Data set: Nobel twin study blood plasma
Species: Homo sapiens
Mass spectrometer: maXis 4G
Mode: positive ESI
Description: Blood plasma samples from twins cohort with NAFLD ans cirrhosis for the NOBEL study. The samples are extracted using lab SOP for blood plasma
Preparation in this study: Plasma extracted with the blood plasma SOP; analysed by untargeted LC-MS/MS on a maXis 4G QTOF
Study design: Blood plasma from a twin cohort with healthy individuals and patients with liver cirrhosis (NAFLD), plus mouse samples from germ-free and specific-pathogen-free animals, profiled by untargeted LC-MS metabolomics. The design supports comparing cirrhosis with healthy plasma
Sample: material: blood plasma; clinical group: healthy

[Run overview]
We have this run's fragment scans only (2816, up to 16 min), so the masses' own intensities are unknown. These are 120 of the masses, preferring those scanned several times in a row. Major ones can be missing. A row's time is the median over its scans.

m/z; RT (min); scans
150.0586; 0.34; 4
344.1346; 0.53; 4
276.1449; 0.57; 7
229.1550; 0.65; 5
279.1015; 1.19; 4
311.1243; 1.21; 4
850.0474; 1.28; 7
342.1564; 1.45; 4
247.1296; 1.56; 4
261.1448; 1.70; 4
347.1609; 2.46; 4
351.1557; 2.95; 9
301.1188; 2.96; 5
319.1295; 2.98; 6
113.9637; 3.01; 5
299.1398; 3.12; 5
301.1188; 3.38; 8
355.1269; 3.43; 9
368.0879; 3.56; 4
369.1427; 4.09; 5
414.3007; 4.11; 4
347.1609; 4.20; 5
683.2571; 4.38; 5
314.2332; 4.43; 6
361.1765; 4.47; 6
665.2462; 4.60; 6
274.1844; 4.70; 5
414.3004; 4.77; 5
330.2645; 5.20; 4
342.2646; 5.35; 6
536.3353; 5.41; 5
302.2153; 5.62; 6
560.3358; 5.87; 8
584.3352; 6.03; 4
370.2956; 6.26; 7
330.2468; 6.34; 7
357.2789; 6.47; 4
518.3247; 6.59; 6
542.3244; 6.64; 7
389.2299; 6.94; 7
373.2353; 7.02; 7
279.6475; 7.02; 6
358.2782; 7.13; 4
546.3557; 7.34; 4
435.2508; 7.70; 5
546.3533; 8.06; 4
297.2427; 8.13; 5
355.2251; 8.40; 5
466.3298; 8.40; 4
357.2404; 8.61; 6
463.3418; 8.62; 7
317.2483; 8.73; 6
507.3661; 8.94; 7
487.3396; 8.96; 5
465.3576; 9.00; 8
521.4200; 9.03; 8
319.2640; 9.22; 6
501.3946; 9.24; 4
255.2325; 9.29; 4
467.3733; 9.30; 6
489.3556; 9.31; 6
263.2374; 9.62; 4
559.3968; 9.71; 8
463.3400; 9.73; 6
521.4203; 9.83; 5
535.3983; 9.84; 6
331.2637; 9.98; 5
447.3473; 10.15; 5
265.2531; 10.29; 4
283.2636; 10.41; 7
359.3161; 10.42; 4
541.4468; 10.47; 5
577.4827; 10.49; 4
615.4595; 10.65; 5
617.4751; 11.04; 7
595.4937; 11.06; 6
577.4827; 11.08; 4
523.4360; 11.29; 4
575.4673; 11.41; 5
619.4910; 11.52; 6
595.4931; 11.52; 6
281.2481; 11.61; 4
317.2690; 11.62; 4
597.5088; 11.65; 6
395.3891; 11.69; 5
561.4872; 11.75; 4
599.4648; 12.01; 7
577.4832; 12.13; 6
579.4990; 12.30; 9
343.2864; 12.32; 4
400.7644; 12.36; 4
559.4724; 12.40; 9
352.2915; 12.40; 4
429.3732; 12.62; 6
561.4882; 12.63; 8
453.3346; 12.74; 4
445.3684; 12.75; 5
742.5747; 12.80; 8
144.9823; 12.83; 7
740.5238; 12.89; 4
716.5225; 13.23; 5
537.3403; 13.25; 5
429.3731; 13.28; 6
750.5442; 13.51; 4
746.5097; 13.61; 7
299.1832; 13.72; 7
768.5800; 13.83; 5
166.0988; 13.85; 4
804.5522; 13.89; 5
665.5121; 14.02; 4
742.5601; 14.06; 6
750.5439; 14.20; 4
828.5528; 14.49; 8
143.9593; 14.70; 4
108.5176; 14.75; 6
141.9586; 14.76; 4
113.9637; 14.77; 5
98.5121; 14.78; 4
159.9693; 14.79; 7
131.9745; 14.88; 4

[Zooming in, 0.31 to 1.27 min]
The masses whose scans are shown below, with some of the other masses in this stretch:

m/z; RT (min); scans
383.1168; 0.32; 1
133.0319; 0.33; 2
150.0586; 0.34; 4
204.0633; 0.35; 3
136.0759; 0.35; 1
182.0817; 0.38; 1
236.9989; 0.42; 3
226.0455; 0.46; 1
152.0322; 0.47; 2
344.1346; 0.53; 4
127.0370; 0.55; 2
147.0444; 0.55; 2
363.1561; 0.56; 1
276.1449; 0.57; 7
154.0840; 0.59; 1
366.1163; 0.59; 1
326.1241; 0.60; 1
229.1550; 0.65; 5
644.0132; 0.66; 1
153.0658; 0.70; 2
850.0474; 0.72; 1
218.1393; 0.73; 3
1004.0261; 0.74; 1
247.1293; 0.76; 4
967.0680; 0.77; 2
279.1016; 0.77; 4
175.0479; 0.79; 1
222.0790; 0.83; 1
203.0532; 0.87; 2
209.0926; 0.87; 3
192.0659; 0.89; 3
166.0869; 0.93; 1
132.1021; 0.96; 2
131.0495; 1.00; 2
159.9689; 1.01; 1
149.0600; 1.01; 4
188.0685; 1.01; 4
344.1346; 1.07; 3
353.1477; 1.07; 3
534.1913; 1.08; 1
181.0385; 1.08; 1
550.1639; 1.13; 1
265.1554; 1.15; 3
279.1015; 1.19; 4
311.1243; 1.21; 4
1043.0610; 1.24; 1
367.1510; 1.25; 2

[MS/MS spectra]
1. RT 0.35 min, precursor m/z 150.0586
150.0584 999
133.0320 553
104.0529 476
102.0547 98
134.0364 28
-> Methionine, CSCCC(N)C(=O)O; C5H11NO2S, [M+H]+. No standard was run. Class: Carboxylic acids and derivatives.
Peak assignments: m/z 102.0547 C4H8NO2+ | m/z 104.0529 C4H10NS+ | m/z 133.0320 C5H9O2S+ | m/z 150.0584 C5H12NO2S+ precursor
Structure candidates for C5H11NO2S [M+H]+, most likely first: Methionine, CSCCC(N)C(=O)O (0.91) | something else (0.09)

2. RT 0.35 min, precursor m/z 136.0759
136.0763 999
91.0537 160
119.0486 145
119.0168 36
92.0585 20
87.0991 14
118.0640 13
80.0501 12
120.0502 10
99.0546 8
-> Ion formula C8H10NO+; adduct and structure open. Possibly formed in the source.
Peak assignments: m/z 80.0501 C5H6N+ | m/z 91.0537 C7H7+ | m/z 119.0486 C8H7O+ | m/z 136.0763 C8H10NO+ precursor

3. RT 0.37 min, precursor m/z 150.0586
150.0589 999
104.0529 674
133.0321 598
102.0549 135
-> Methionine, CSCCC(N)C(=O)O; C5H11NO2S, [M+H]+. No standard was run. Class: Carboxylic acids and derivatives.
Peak assignments: m/z 102.0549 C4H8NO2+ | m/z 104.0529 C4H10NS+ | m/z 133.0321 C5H9O2S+ | m/z 150.0589 C5H12NO2S+ precursor
Structure candidates for C5H11NO2S [M+H]+, most likely first: Methionine, CSCCC(N)C(=O)O (0.91) | something else (0.09)

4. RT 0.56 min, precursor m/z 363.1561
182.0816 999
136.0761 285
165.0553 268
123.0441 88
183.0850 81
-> Ion formula C18H23N2O6+; adduct and structure open. Class: Carboxylic acids and derivatives.
Peak assignments: m/z 123.0441 C7H7O2+ | m/z 136.0761 C8H10NO+ | m/z 165.0553 C9H9O3+ | m/z 182.0816 C9H12NO3+

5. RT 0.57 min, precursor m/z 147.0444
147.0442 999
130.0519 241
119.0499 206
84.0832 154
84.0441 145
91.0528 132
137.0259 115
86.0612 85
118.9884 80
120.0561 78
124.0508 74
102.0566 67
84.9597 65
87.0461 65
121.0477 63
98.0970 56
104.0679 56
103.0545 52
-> Ion formula probably C9H7O2+.

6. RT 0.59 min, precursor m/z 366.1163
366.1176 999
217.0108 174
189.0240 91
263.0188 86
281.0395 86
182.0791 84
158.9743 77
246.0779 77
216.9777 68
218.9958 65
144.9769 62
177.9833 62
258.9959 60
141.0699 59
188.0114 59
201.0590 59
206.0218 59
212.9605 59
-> Ion formula C15H21NNaO8+; adduct and structure open. This ion alone may not settle the call.

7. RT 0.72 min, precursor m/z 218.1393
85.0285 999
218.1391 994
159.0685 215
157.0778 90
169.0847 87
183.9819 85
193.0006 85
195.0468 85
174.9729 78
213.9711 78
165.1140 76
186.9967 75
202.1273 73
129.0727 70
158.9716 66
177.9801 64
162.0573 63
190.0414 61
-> Ion formula C10H20NO4+; adduct and structure open.
Peak assignments: m/z 85.0285 C4H5O2+ | m/z 218.1391 C10H20NO4+ precursor

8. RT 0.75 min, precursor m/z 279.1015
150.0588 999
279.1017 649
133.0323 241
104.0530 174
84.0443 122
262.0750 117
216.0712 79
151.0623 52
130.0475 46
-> C10H18N2O5S, seen as [M+H]+. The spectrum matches gamma-Glutamylmethionine, CSCCC(N=C(O)CCC(N)C(=O)O)C(=O)O (MSI level 2). Belongs to Carboxylic acids and derivatives.
Peak assignments: m/z 84.0443 C4H6NO+ | m/z 104.0530 C4H10NS+ | m/z 133.0323 C5H9O2S+ (piece *C(CCSC)C(=O)O) | m/z 150.0588 C5H12NO2S+ | m/z 262.0750 C10H16NO5S+ | m/z 279.1017 C10H19N2O5S+ precursor

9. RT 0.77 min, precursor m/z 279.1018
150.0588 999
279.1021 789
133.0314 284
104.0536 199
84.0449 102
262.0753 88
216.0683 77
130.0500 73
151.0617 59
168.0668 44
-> gamma-Glutamylmethionine, C10H18N2O5S, [M+H]+, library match (level 2). SMILES CSCCC(N=C(O)CCC(N)C(=O)O)C(=O)O.
Peak assignments: m/z 84.0449 C4H6NO+ | m/z 104.0536 C4H10NS+ | m/z 130.0500 C5H8NO3+ | m/z 133.0314 C5H9O2S+ (piece *C(CCSC)C(=O)O) | m/z 150.0588 C5H12NO2S+ | m/z 216.0683 C9H14NO3S+ | m/z 262.0753 C10H16NO5S+ | m/z 279.1021 C10H19N2O5S+ precursor

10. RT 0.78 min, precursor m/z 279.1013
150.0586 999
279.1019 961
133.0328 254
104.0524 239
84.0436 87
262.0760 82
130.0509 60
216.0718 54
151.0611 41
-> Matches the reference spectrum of gamma-Glutamylmethionine. Formula C10H18N2O5S, ion [M+H]+, structure CSCCC(N=C(O)CCC(N)C(=O)O)C(=O)O.
Peak assignments: m/z 84.0436 C4H6NO+ | m/z 104.0524 C4H10NS+ | m/z 130.0509 C5H8NO3+ | m/z 133.0328 C5H9O2S+ (piece *C(CCSC)C(=O)O) | m/z 150.0586 C5H12NO2S+ | m/z 279.1019 C10H19N2O5S+ precursor

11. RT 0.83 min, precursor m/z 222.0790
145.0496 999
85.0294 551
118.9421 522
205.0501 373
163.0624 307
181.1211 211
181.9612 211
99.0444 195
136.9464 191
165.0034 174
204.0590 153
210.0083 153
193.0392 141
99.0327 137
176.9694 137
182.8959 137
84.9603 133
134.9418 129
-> Ion formula probably C8H16NO4S+. This spectrum alone may not be enough to confirm it.

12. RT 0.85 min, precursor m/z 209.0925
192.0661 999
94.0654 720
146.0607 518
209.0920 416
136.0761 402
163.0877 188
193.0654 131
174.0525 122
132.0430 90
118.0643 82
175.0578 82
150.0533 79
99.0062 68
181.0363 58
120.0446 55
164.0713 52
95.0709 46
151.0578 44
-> Kynurenine, Nc1ccccc1C(=O)CC(N)C(=O)O; C10H12N2O3, [M+H]+. No standard was run. Class: Organooxygen compounds.
Peak assignments: m/z 94.0654 C6H8N+ (piece *c1ccccc1N) | m/z 118.0643 C8H8N+ | m/z 120.0446 C7H6NO+ (piece *C(=O)c1ccccc1N) | m/z 136.0761 C8H10NO+ (piece *CC(=O)c1ccccc1N) | m/z 146.0607 C9H8NO+ | m/z 164.0713 C9H10NO2+ | m/z 192.0661 C10H10NO3+ | m/z 209.0920 C10H13N2O3+ precursor
Structure candidates for C10H12N2O3 [M+H]+, most likely first: Kynurenine, Nc1ccccc1C(=O)CC(N)C(=O)O (0.95) | something else (0.05)

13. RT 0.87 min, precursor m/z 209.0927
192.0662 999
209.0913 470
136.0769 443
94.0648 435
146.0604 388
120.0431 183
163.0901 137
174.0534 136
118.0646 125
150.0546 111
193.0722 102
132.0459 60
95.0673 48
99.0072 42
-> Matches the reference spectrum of Kynurenine. Formula C10H12N2O3, ion [M+H]+, structure Nc1ccccc1C(=O)CC(N)C(=O)O. (Organic oxygen compounds / Organooxygen compounds).
Peak assignments: m/z 94.0648 C6H8N+ (piece *c1ccccc1N) | m/z 99.0072 C4H3O3+ | m/z 118.0646 C8H8N+ | m/z 146.0604 C9H8NO+ | m/z 150.0546 C8H8NO2+ | m/z 192.0662 C10H10NO3+ | m/z 209.0913 C10H13N2O3+ precursor

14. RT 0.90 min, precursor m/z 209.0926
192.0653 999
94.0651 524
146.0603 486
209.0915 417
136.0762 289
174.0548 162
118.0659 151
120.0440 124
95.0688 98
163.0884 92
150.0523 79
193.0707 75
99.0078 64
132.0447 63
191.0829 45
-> [M+H]+ of C10H12N2O3. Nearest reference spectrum Kynurenine, NC(CC(=O)c1ccccc1N)C(=O)O; the fit is partial, so an isomer is as likely. Belongs to Organic oxygen compounds > Organooxygen compounds.
Peak assignments: m/z 94.0651 C6H8N+ | m/z 99.0078 C4H3O3+ | m/z 118.0659 C8H8N+ | m/z 120.0440 C7H6NO+ | m/z 132.0447 C8H6NO+ | m/z 136.0762 C8H10NO+ | m/z 146.0603 C9H8NO+ | m/z 174.0548 C10H8NO2+ | m/z 192.0653 C10H10NO3+ | m/z 209.0915 C10H13N2O3+ precursor

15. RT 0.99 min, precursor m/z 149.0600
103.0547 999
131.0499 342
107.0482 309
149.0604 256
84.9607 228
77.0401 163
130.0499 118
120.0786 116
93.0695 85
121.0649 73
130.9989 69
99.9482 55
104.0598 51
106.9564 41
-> Ion C9H9O2+, likely [M+H]+ of C9H8O2; structure open.
Peak assignments: m/z 93.0695 C7H9+ | m/z 103.0547 C8H7+ | m/z 107.0482 C7H7O+ | m/z 121.0649 C8H9O+ | m/z 131.0499 C9H7O+ | m/z 149.0604 C9H9O2+ precursor

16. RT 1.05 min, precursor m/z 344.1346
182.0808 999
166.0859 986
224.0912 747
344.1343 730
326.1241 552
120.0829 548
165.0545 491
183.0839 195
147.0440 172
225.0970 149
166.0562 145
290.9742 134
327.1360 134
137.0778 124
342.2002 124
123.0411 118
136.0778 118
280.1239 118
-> Ion formula C15H22NO8+; adduct and structure open.
Peak assignments: m/z 147.0440 C9H7O2+ | m/z 165.0545 C9H9O3+ | m/z 166.0859 C9H12NO2+ | m/z 182.0808 C9H12NO3+ | m/z 224.0912 C11H14NO4+ | m/z 326.1241 C15H20NO7+ | m/z 344.1343 C15H22NO8+ precursor

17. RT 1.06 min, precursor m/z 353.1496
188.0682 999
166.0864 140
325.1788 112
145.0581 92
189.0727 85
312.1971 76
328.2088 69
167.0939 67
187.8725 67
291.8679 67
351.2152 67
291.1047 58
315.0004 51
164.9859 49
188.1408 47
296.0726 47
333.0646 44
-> Ion formula probably C20H21N2O4+. Some main peaks are unassigned, so the spectrum may be mixed.

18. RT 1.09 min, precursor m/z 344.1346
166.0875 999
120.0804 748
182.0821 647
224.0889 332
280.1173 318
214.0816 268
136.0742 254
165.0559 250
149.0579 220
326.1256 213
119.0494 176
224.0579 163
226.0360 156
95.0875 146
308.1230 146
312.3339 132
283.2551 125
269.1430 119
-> Ion formula probably C15H22NO8+.

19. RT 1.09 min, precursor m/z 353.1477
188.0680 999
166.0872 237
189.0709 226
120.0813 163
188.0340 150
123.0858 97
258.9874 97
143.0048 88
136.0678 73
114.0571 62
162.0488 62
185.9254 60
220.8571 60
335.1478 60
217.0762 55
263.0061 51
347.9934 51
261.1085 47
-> [2M+Na]+ of C9H11NO2; best candidate, uncertain: Phenylalanine, NC(Cc1ccccc1)C(=O)O. This ion alone may not settle the call.
Peak assignments: m/z 120.0813 C8H10N+ | m/z 166.0872 C9H12NO2+ | m/z 188.0340 C10H6NO3+ | m/z 188.0680 C9H11NNaO2+ | m/z 217.0762 C15H9N2+

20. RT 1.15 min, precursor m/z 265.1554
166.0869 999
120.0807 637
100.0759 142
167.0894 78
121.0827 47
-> [M+H]+ of C14H20N2O3; a weak lead is 2-(5-aminopentanoylamino)-3-phenylpropanoic acid, NCCCCC(=O)NC(Cc1ccccc1)C(=O)O or something close to it. Class: Carboxylic acids and derivatives.
Peak assignments: m/z 100.0759 C5H10NO+ | m/z 120.0807 C8H10N+ | m/z 166.0869 C9H12NO2+
Structure candidates for C14H20N2O3 [M+H]+, most likely first: 2-(5-aminopentanoylamino)-3-phenylpropanoic acid, NCCCCC(=O)NC(Cc1ccccc1)C(=O)O (0.24) | 2-(4-aminopentanoylamino)-3-phenylpropanoic acid, CC(N)CCC(=O)NC(Cc1ccccc1)C(=O)O (0.11) | 2-[(4-amino-2-methylbutanoyl)amino]-3-phenylpropanoic acid, CC(CCN)C(=O)NC(Cc1ccccc1)C(=O)O (0.04) | something else (0.61)

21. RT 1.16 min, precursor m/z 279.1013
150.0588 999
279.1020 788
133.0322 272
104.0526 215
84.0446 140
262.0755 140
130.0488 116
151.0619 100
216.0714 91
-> [M+H]+ of gamma-Glutamylmethionine (C10H18N2O5S); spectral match. CSCCC(N=C(O)CCC(N)C(=O)O)C(=O)O.
Peak assignments: m/z 84.0446 C4H6NO+ | m/z 104.0526 C4H10NS+ | m/z 133.0322 C5H9O2S+ (piece *C(CCSC)C(=O)O) | m/z 150.0588 C5H12NO2S+ | m/z 262.0755 C10H16NO5S+ | m/z 279.1020 C10H19N2O5S+ precursor

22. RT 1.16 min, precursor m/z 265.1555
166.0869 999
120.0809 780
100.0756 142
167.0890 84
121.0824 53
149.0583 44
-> [M+H]+ of C14H20N2O3; a weak lead is 2-(5-aminopentanoylamino)-3-phenylpropanoic acid, NCCCCC(=O)NC(Cc1ccccc1)C(=O)O or something close to it.
Peak assignments: m/z 100.0756 C5H10NO+ | m/z 120.0809 C8H10N+ | m/z 166.0869 C9H12NO2+
Structure candidates for C14H20N2O3 [M+H]+, most likely first: 2-(5-aminopentanoylamino)-3-phenylpropanoic acid, NCCCCC(=O)NC(Cc1ccccc1)C(=O)O (0.24) | 2-(4-aminopentanoylamino)-3-phenylpropanoic acid, CC(N)CCC(=O)NC(Cc1ccccc1)C(=O)O (0.11) | 2-[(4-amino-2-methylbutanoyl)amino]-3-phenylpropanoic acid, CC(CCN)C(=O)NC(Cc1ccccc1)C(=O)O (0.04) | something else (0.61)

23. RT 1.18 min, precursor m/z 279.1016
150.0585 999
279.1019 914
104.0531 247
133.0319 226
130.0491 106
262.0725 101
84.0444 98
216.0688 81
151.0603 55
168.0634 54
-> [M+H]+ of gamma-Glutamylmethionine (C10H18N2O5S); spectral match. OC(=O)C(N)CCC(O)=NC(CCSC)C(=O)O. Class: Organic acids and derivatives > Carboxylic acids and derivatives.
Peak assignments: m/z 84.0444 C4H6NO+ | m/z 104.0531 C4H10NS+ | m/z 130.0491 C5H8NO3+ | m/z 133.0319 C5H9O2S+ (piece *C(CCSC)C(=O)O) | m/z 150.0585 C5H12NO2S+ | m/z 216.0688 C9H14NO3S+ | m/z 279.1019 C10H19N2O5S+ precursor

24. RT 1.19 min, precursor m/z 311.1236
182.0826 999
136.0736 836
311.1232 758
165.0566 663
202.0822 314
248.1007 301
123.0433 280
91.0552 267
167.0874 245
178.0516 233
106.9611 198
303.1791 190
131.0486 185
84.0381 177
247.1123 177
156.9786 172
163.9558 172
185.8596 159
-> Ion formula probably C14H19N2O6+.

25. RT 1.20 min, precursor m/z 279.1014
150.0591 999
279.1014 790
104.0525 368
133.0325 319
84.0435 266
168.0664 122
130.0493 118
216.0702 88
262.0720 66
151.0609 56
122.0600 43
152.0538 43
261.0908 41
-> C10H18N2O5S, seen as [M+H]+. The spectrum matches gamma-Glutamylmethionine, CSCCC(N=C(O)CCC(N)C(=O)O)C(=O)O (MSI level 2).
Peak assignments: m/z 84.0435 C4H6NO+ | m/z 104.0525 C4H10NS+ | m/z 122.0600 C7H8NO+ | m/z 130.0493 C5H8NO3+ | m/z 133.0325 C5H9O2S+ (piece *C(CCSC)C(=O)O) | m/z 150.0591 C5H12NO2S+ | m/z 168.0664 C8H10NO3+ | m/z 261.0908 C10H17N2O4S+ | m/z 279.1014 C10H19N2O5S+ precursor

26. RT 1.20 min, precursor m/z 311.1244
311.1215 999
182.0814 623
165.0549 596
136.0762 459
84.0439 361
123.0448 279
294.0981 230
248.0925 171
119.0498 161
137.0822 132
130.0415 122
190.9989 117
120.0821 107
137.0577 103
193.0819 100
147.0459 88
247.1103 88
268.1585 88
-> [M+H]+ of C14H18N2O6. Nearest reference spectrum Glutamyltyrosine, Oc1ccc(CC(NC(=O)CCC(N)C(=O)O)C(=O)O)cc1; the fit is partial, so an isomer is as likely.
Peak assignments: m/z 84.0439 C4H6NO+ | m/z 119.0498 C8H7O+ | m/z 123.0448 C7H7O2+ | m/z 136.0762 C8H10NO+ | m/z 165.0549 C9H9O3+ | m/z 182.0814 C9H12NO3+ | m/z 248.0925 C13H14NO4+ | m/z 294.0981 C14H16NO6+ | m/z 311.1215 C14H19N2O6+ precursor

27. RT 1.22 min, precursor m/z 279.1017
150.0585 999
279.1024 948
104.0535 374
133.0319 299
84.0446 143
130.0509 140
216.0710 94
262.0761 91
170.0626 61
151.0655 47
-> [M+H]+ of C10H18N2O5S; best candidate, uncertain: gamma-Glutamylmethionine, CSCCC(NC(=O)CCC(N)C(=O)O)C(=O)O.
Peak assignments: m/z 84.0446 C4H6NO+ | m/z 104.0535 C4H10NS+ | m/z 130.0509 C5H8NO3+ | m/z 133.0319 C5H9O2S+ | m/z 150.0585 C5H12NO2S+ | m/z 170.0626 C8H12NOS+ | m/z 279.1024 C10H19N2O5S+ precursor
Structure candidates for C10H18N2O5S [M+H]+, most likely first: gamma-Glutamylmethionine, CSCCC(NC(=O)CCC(N)C(=O)O)C(=O)O (0.55) | Glu-Met, CSCCC(NC(=O)C(N)CCC(=O)O)C(=O)O (0.03) | something else (0.42)

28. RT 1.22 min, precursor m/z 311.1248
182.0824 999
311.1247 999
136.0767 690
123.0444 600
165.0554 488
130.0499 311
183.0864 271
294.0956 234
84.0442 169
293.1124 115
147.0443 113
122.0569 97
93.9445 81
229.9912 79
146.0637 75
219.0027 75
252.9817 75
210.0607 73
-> Ion formula C14H19N2O6+; adduct and structure open. Class: Carboxylic acids and derivatives. A better scan would help confirm this.
Peak assignments: m/z 84.0442 C4H6NO+ | m/z 123.0444 C7H7O2+ | m/z 130.0499 C5H8NO3+ | m/z 136.0767 C8H10NO+ | m/z 147.0443 C9H7O2+ | m/z 165.0554 C9H9O3+ | m/z 293.1124 C14H17N2O5+ | m/z 311.1247 C14H19N2O6+ precursor

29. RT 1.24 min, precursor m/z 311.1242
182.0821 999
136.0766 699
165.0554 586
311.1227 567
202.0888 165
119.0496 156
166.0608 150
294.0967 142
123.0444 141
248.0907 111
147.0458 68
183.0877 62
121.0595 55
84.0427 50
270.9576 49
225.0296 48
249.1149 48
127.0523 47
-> [M+H]+ of C14H18N2O6; a weak lead is Glutamyltyrosine, NC(CCC(=O)NC(Cc1ccc(O)cc1)C(=O)O)C(=O)O or something close to it. A better scan would help confirm this.
Peak assignments: m/z 119.0496 C8H7O+ | m/z 123.0444 C7H7O2+ | m/z 136.0766 C8H10NO+ | m/z 165.0554 C9H9O3+ | m/z 182.0821 C9H12NO3+ | m/z 294.0967 C14H16NO6+ | m/z 311.1227 C14H19N2O6+ precursor
Structure candidates for C14H18N2O6 [M+H]+, most likely first: Glutamyltyrosine, NC(CCC(=O)NC(Cc1ccc(O)cc1)C(=O)O)C(=O)O (0.28) | alpha-Glutamyl-Tyrosine, NC(CCC(=O)O)C(=O)NC(Cc1ccc(O)cc1)C(=O)O (0.07) | something else (0.65)

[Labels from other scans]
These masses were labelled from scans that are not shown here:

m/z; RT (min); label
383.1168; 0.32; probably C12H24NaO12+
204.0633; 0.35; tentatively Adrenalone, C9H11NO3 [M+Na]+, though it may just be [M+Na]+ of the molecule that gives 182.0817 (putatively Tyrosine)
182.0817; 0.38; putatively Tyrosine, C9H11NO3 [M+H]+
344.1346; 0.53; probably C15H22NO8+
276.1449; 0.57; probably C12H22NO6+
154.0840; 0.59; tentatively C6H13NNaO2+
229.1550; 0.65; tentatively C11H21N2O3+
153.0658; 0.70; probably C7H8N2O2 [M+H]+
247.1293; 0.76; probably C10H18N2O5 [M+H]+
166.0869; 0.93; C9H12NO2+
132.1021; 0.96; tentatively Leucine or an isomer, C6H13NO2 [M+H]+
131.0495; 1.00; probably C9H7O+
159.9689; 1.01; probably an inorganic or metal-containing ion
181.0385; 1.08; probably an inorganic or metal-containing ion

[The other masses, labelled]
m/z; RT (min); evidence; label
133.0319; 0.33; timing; probably [M+H-NH3]+ of the molecule that gives 150.0586 (Methionine)
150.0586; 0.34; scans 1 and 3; Methionine, C5H11NO2S [M+H]+
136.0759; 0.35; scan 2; C8H10NO+
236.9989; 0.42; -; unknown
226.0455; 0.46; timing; probably [M+2Na-H]+ of the molecule that gives 182.0817 (putatively Tyrosine)
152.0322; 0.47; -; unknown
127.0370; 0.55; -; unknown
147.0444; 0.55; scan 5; tentatively C9H7O2+
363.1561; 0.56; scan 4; C18H23N2O6+
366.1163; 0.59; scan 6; probably C15H21NNaO8+
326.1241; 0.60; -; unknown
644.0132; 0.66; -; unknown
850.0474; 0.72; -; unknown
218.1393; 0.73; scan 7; C10H20NO4+
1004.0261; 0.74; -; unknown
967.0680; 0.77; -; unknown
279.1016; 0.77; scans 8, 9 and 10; putatively gamma-Glutamylmethionine, C10H18N2O5S [M+H]+
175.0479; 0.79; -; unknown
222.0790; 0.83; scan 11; tentatively C8H16NO4S+
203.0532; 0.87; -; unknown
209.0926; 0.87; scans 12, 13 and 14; Kynurenine, C10H12N2O3 [M+H]+
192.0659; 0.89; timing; probably [M+H-NH3]+ of the molecule that gives 209.0926 (Kynurenine)
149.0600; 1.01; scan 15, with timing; probably [M+H-NH3]+ of the molecule that gives 353.1477 (tentatively Phenylalanine)
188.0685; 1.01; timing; probably [M+Na]+ of the molecule that gives 353.1477 (tentatively Phenylalanine)
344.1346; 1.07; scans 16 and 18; C15H22NO8+
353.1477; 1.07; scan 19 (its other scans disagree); tentatively Phenylalanine, C9H11NO2 [2M+Na]+
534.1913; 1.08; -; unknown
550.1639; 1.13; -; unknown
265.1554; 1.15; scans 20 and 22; tentatively 2-(5-aminopentanoylamino)-3-phenylpropanoic acid or an isomer, C14H20N2O3 [M+H]+
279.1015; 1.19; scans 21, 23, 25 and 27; putatively gamma-Glutamylmethionine, C10H18N2O5S [M+H]+
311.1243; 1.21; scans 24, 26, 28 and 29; tentatively Glutamyltyrosine or an isomer, C14H18N2O6 [M+H]+
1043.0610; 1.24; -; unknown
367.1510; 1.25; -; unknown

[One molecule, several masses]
- At 0.34 min, 2 masses probably come from one molecule, Methionine (C5H11NO2S): 150.0586 [M+H]+ and 133.0319 [M+H-NH3]+.
- At 0.38 min, 2 masses probably come from one molecule, putatively Tyrosine (C9H11NO3): 182.0817 [M+H]+ and 226.0455 [M+2Na-H]+.
- At 0.87 min, 2 masses probably come from one molecule, Kynurenine (C10H12N2O3): 209.0926 [M+H]+ and 192.0659 [M+H-NH3]+.
- At 1.07 min, 3 masses probably come from one molecule, tentatively Phenylalanine (C9H11NO2): 353.1477 [2M+Na]+, 188.0685 [M+Na]+ and 149.0600 [M+H-NH3]+.